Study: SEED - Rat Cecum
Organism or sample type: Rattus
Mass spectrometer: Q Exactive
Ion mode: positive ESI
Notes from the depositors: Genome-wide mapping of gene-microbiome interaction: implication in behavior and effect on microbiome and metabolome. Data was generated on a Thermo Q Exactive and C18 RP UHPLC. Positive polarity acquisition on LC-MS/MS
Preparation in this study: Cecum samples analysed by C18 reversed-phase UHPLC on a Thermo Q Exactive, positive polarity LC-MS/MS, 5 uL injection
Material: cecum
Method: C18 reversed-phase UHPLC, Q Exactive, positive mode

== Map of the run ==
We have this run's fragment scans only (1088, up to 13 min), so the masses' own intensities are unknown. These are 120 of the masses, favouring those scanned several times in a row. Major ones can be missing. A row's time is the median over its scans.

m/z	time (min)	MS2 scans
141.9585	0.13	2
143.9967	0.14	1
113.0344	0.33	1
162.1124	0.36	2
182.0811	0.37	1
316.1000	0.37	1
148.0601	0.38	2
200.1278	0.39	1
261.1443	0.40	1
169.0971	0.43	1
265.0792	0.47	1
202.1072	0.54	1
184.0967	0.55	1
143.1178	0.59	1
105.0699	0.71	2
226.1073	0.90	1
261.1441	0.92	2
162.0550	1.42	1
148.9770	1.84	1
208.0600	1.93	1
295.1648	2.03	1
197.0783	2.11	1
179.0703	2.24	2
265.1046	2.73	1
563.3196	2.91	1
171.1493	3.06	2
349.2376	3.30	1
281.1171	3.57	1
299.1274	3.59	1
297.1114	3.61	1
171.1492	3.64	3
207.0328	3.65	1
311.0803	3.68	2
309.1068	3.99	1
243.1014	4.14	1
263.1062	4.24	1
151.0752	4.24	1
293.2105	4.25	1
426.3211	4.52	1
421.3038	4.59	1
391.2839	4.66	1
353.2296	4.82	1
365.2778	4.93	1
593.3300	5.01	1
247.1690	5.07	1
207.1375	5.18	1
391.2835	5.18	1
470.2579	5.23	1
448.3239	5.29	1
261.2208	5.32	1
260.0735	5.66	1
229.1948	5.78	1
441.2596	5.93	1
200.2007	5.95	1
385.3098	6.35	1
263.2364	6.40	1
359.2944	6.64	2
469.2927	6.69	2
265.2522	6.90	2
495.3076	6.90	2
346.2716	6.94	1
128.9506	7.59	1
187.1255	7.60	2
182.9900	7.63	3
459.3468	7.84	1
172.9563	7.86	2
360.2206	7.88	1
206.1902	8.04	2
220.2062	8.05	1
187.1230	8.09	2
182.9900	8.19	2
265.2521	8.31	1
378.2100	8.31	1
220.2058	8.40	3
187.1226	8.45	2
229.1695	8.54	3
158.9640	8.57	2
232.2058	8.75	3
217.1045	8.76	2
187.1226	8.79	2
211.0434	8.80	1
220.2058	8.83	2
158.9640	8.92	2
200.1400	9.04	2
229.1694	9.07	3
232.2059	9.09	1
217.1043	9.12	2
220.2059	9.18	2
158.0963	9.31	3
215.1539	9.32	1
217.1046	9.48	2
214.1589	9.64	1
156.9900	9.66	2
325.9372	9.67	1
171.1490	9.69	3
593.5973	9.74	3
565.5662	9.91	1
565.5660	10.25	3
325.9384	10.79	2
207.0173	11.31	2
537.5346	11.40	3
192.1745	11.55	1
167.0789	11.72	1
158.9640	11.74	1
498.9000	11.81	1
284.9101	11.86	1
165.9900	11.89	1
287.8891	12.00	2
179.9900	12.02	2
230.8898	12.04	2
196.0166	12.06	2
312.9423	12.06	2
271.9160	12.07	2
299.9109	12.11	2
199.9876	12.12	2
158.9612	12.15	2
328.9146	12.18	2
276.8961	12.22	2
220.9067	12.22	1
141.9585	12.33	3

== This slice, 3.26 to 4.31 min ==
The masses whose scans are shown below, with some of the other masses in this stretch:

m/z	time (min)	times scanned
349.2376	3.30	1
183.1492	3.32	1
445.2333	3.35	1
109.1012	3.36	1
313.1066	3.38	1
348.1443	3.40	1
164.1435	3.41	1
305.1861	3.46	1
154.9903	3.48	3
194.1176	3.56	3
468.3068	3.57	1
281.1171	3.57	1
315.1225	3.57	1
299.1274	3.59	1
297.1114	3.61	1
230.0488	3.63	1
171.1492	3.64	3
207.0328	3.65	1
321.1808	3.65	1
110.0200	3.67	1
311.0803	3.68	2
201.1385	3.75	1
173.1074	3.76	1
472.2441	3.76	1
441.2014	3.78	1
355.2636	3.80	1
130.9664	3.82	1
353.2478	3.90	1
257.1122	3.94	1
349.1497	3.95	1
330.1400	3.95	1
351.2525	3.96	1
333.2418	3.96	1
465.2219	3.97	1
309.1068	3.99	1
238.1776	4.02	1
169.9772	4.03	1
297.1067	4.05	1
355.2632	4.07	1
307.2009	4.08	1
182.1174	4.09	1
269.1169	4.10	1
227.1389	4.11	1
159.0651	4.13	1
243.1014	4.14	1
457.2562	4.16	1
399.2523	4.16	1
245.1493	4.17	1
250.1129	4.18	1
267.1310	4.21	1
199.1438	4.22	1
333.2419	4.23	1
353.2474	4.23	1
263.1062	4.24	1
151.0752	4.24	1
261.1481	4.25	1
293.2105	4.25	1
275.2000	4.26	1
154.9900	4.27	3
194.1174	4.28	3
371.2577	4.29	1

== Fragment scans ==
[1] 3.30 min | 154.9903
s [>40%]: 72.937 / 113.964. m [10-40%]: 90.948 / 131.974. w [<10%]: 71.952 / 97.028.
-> Reads as inorganic or metal-containing ion.

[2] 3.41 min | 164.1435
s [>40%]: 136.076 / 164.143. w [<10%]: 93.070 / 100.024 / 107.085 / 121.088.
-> Composition C11H18N+; not identified further.

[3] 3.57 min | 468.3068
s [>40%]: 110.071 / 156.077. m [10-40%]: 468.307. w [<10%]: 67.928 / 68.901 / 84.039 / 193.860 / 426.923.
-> Tentative composition C24H42N3O6+. Likely class: Carboxylic acids and derivatives.
Fragment ions: 110.071 = C5H8N3+ | 156.077 = C6H10N3O2+ | 468.307 = precursor
Structure candidates for C24H41N3O6 [M+H]+, most likely first: CCCCCCCCC1OOC(CCCCCCCC(=O)NC(Cc2cnc[nH]2)C(=O)O)O1 (in silico), p=0.11 | something else, p=0.89

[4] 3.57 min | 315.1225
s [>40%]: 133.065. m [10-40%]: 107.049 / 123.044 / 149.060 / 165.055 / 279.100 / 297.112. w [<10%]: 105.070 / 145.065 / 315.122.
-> Likely formula C18H18O5 ([M+H]+, ion C18H19O5+). Likely class: Furanoid lignans.
Fragment ions: 107.049 = C7H7O+ | 123.044 = C7H7O2+ | 133.065 = C9H9O+ | 149.060 = C9H9O2+ | 165.055 = C9H9O3+ | 279.100 = C18H15O3+ (loss of 2 H2O) | 297.112 = C18H17O4+ (loss of H2O) | 315.122 = precursor
Structure candidates for C18H18O5 [M+H]+, most likely first: 5-Hydroxyenterolactone, O=C1OCC(Cc2cccc(O)c2)C1Cc1cc(O)cc(O)c1, p=0.26 | 4'-Hydroxyenterolactone, O=C1OCC(Cc2ccc(O)c(O)c2)C1Cc1cccc(O)c1, p=0.10 | 4-Hydroxyenterolactone, O=C1OCC(Cc2cccc(O)c2)C1Cc1ccc(O)c(O)c1, p=0.08 | 6'-Hydroxyenterolactone, O=C1OCC(Cc2cc(O)ccc2O)C1Cc1cccc(O)c1, p=0.04 | 6-Hydroxyenterolactone, O=C1OCC(Cc2cccc(O)c2)C1Cc1cc(O)ccc1O, p=0.04 | something else, p=0.48

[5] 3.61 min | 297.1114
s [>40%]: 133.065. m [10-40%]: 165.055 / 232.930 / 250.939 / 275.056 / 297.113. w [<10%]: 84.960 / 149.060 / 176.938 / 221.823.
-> Composition C18H17O4+; not identified further. A better scan would help confirm this.
Fragment ions: 133.065 = C9H9O+ | 149.060 = C9H9O2+ | 165.055 = C9H9O3+ | 297.113 = precursor
Structure candidates for C18H18O5 [M+H-H2O]+, most likely first: 7-Hydroxyenterolactone, O=C1OCC(Cc2cccc(O)c2)C1C(O)c1cccc(O)c1, p=0.06 | 5-Hydroxyenterolactone, O=C1OCC(Cc2cccc(O)c2)C1Cc1cc(O)cc(O)c1, p=0.05 | something else, p=0.89

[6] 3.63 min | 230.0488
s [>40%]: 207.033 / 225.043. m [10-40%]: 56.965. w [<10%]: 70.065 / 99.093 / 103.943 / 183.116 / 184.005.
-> Reads as siloxane background ion.

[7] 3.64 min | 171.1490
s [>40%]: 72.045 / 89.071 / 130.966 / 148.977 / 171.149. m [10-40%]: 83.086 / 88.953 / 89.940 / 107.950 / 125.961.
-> Tentative composition C9H19N2O+. Much of the strong signal is not assigned to this ion.

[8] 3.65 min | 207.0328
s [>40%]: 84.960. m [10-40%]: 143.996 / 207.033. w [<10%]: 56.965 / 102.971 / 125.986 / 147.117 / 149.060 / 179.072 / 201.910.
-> Reads as inorganic or metal-containing ion.

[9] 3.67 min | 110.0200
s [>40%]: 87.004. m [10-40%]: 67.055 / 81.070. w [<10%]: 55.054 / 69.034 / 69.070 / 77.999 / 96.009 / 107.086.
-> Reads as inorganic or metal-containing ion. A better scan would help confirm this.

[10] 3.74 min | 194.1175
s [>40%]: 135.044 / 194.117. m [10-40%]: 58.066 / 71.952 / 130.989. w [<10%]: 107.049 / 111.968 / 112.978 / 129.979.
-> Likely formula C11H16NO2 ([M]+, ion C11H16NO2+).
Fragment ions: 58.066 = C3H8N+ | 107.049 = C7H7O+ (loss of C4H9NO) | 135.044 = C8H7O2+ (loss of C3H9N) | 194.117 = precursor
Structure candidates for C11H16NO2 [M]+, most likely first: (4-carboxyphenyl)methyl-trimethylazanium, C[N+](C)(C)Cc1ccc(C(=O)O)cc1, p=0.48 | (3-carboxyphenyl)methyl-trimethylazanium, C[N+](C)(C)Cc1cccc(C(=O)O)c1, p=0.03 | something else, p=0.49

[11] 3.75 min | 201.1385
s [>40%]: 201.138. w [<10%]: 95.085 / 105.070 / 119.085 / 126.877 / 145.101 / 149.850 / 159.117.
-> Likely formula C13H16N2 ([M+H]+, ion C13H17N2+).
Fragment ions: 95.085 = C7H11+ | 105.070 = C8H9+ (loss of C5H8N2) | 119.085 = C9H11+ (loss of C4H6N2) | 145.101 = C11H13+ (loss of C2H4N2) | 159.117 = C12H15+ (loss of CH2N2) | 201.138 = precursor

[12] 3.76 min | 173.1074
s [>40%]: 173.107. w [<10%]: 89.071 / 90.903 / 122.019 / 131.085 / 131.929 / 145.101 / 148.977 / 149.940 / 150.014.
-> Reads as inorganic or metal-containing ion. A better scan would help confirm this.

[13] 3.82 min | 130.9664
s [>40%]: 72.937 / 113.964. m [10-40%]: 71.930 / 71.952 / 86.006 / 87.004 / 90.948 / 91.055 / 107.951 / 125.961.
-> Reads as inorganic or metal-containing ion.

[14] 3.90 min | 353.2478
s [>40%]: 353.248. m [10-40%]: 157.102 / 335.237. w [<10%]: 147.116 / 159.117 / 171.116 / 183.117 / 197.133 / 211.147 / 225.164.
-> Composition C24H33O2+; not identified further. A better scan would help confirm this.
Fragment ions: 147.116 = C11H15+ | 157.102 = C12H13+ | 159.117 = C12H15+ | 171.116 = C13H15+ | 183.117 = C14H15+ | 197.133 = C15H17+ | 211.147 = C16H19+ | 225.164 = C17H21+ | 335.237 = C24H31O+ (loss of H2O) | 353.248 = precursor

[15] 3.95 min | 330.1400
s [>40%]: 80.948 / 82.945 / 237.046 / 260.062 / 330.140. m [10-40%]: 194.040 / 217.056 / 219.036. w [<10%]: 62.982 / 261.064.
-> Composition C12H20N5O6+; not identified further. This ion alone may not settle the call. Much of the strong signal is not assigned to this ion.

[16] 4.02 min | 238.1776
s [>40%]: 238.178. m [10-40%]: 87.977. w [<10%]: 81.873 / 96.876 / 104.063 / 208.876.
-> Tentative composition C12H25NNaO2+. This ion alone may not settle the call.

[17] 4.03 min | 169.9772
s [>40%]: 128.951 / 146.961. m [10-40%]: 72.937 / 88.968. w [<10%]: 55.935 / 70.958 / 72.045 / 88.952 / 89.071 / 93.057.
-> Reads as inorganic or metal-containing ion.

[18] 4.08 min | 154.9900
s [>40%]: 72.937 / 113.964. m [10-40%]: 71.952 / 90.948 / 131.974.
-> Reads as inorganic or metal-containing ion.

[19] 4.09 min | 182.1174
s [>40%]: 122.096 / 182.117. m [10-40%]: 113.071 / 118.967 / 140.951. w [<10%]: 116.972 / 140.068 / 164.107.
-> Likely formula C10H15NO2 ([M+H]+, ion C10H16NO2+).
Fragment ions: 122.096 = C8H12N+ (loss of C2H4O2) | 164.107 = C10H14NO+ (loss of H2O) | 182.117 = precursor

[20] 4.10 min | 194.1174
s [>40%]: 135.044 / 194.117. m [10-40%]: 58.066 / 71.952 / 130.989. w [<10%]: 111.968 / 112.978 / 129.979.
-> Likely formula C11H16NO2 ([M]+, ion C11H16NO2+).
Fragment ions: 58.066 = C3H8N+ | 135.044 = C8H7O2+ (loss of C3H9N) | 194.117 = precursor
Structure candidates for C11H16NO2 [M]+, most likely first: (4-carboxyphenyl)methyl-trimethylazanium, C[N+](C)(C)Cc1ccc(C(=O)O)cc1, p=0.48 | (3-carboxyphenyl)methyl-trimethylazanium, C[N+](C)(C)Cc1cccc(C(=O)O)c1, p=0.03 | something else, p=0.49

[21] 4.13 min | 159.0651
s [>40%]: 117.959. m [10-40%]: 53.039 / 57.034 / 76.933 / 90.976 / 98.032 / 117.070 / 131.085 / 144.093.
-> Tentative composition C7H11O4+. A better scan would help confirm this.

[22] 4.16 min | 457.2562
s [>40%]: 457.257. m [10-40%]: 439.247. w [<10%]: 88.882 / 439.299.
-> Composition C25H38NaO6+; not identified further. A better scan would help confirm this.

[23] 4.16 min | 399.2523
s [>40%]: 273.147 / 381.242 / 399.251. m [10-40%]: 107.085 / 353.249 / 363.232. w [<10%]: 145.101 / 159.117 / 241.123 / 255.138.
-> Composition C25H35O4+; not identified further.
Fragment ions: 107.085 = C8H11+ | 145.101 = C11H13+ | 159.117 = C12H15+ | 241.123 = C16H17O2+ | 255.138 = C17H19O2+ | 363.232 = C25H31O2+ (loss of 2 H2O) | 381.242 = C25H33O3+ (loss of H2O) | 399.251 = precursor

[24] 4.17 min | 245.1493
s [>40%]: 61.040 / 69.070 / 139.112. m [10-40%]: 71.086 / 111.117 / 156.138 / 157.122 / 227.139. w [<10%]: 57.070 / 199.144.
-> [M+H]+ of C11H20N2O4; best candidate, uncertain: 2-(carbamoylcarbamoyl)-2-ethyl-3-methylhexanoic acid, CCCC(C)C(CC)(C(=O)O)C(=O)NC(N)=O. Likely class: Carboxylic acids and derivatives.
Fragment ions: 57.070 = C4H9+ | 69.070 = C5H9+ | 71.086 = C5H11+ | 111.117 = C8H15+ | 139.112 = C9H15O+ | 156.138 = C9H18NO+ (loss of C2H3NO3) | 157.122 = C9H17O2+ (loss of C2H4N2O2) | 199.144 = C10H19N2O2+ (loss of CH2O2) | 227.139 = C11H19N2O3+ (loss of H2O)
Structure candidates for C11H20N2O4 [M+H]+, most likely first: 2-(carbamoylcarbamoyl)-2-ethyl-3-methylhexanoic acid, CCCC(C)C(CC)(C(=O)O)C(=O)NC(N)=O, p=0.67 | something else, p=0.33

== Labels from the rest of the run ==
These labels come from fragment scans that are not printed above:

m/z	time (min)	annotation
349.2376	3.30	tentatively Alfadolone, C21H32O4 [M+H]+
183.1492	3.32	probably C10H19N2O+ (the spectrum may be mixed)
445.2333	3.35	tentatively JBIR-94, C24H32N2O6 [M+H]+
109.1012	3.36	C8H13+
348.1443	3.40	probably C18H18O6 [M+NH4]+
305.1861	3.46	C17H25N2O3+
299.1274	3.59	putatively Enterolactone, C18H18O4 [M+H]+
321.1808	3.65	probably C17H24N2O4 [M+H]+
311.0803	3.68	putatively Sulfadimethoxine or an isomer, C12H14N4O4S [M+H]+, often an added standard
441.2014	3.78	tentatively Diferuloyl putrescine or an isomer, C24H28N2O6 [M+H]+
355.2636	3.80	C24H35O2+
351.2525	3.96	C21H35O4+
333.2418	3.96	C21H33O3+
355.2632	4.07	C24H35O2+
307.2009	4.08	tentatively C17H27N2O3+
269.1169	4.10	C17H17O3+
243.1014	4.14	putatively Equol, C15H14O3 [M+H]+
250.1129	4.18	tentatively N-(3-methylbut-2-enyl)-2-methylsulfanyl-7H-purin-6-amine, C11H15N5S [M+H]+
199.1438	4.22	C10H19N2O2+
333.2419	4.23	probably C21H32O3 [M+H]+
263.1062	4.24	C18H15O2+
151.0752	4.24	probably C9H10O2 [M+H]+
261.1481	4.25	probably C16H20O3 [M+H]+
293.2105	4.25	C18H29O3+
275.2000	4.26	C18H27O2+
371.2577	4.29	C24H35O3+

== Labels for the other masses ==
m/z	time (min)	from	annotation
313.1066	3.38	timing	probably [M+H-H2O]+ of the molecule that gives 348.1443 (C18H18O6)
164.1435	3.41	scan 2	probably C11H18N+
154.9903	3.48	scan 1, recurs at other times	probably an inorganic or metal-containing ion (perhaps background, or a peak's tail)
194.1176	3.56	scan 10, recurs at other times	probably C11H16NO2 [M]+ (perhaps background, or a peak's tail)
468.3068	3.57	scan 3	tentatively C24H42N3O6+
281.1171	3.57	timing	probably [M+H-H2O]+ of the molecule that gives 299.1274 (putatively Enterolactone)
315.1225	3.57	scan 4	probably C18H18O5 [M+H]+
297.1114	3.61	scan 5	probably C18H17O4+
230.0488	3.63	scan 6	probably a siloxane background ion
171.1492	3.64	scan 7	tentatively C9H19N2O+ (the spectrum may be mixed)
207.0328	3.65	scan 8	probably an inorganic or metal-containing ion
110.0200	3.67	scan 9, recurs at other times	probably an inorganic or metal-containing ion (perhaps background, or a peak's tail)
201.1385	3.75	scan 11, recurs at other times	probably C13H16N2 [M+H]+ (perhaps background, or a peak's tail)
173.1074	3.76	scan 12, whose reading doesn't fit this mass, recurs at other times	not assigned (perhaps background, or a peak's tail)
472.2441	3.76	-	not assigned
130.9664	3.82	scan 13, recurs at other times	probably an inorganic or metal-containing ion (perhaps background, or a peak's tail)
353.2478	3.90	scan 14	probably C24H33O2+
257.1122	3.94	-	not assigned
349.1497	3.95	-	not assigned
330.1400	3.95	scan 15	probably C12H20N5O6+ (the spectrum may be mixed)
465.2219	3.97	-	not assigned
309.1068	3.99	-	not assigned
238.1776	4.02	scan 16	tentatively C12H25NNaO2+
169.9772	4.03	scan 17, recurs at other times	probably an inorganic or metal-containing ion (perhaps background, or a peak's tail)
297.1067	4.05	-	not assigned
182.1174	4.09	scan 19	probably C10H15NO2 [M+H]+
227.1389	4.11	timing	probably [M+H-H2O]+ of the molecule that gives 245.1493 (C11H20N2O4)
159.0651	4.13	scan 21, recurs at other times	tentatively C7H11O4+ (perhaps background, or a peak's tail)
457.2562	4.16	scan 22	probably C25H38NaO6+
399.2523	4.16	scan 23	C25H35O4+
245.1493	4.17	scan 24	tentatively 2-(carbamoylcarbamoyl)-2-ethyl-3-methylhexanoic acid, C11H20N2O4 [M+H]+
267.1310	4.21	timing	probably [M+Na]+ of the molecule that gives 245.1493 (C11H20N2O4)
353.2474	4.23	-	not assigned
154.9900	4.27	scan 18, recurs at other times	probably an inorganic or metal-containing ion (perhaps background, or a peak's tail)
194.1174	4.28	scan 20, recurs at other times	probably C11H16NO2 [M]+ (perhaps background, or a peak's tail)

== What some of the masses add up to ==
- At 3.40 min, 2 masses probably come from one molecule, C18H18O6: 348.1443 [M+NH4]+ and 313.1066 [M+H-H2O]+.
- At 3.59 min, 2 masses probably come from one molecule, putatively Enterolactone (C18H18O4): 299.1274 [M+H]+ and 281.1171 [M+H-H2O]+.
- At 4.17 min, 3 masses probably come from one molecule, tentatively 2-(carbamoylcarbamoyl)-2-ethyl-3-methylhexanoic acid (C11H20N2O4): 245.1493 [M+H]+, 267.1310 [M+Na]+ and 227.1389 [M+H-H2O]+.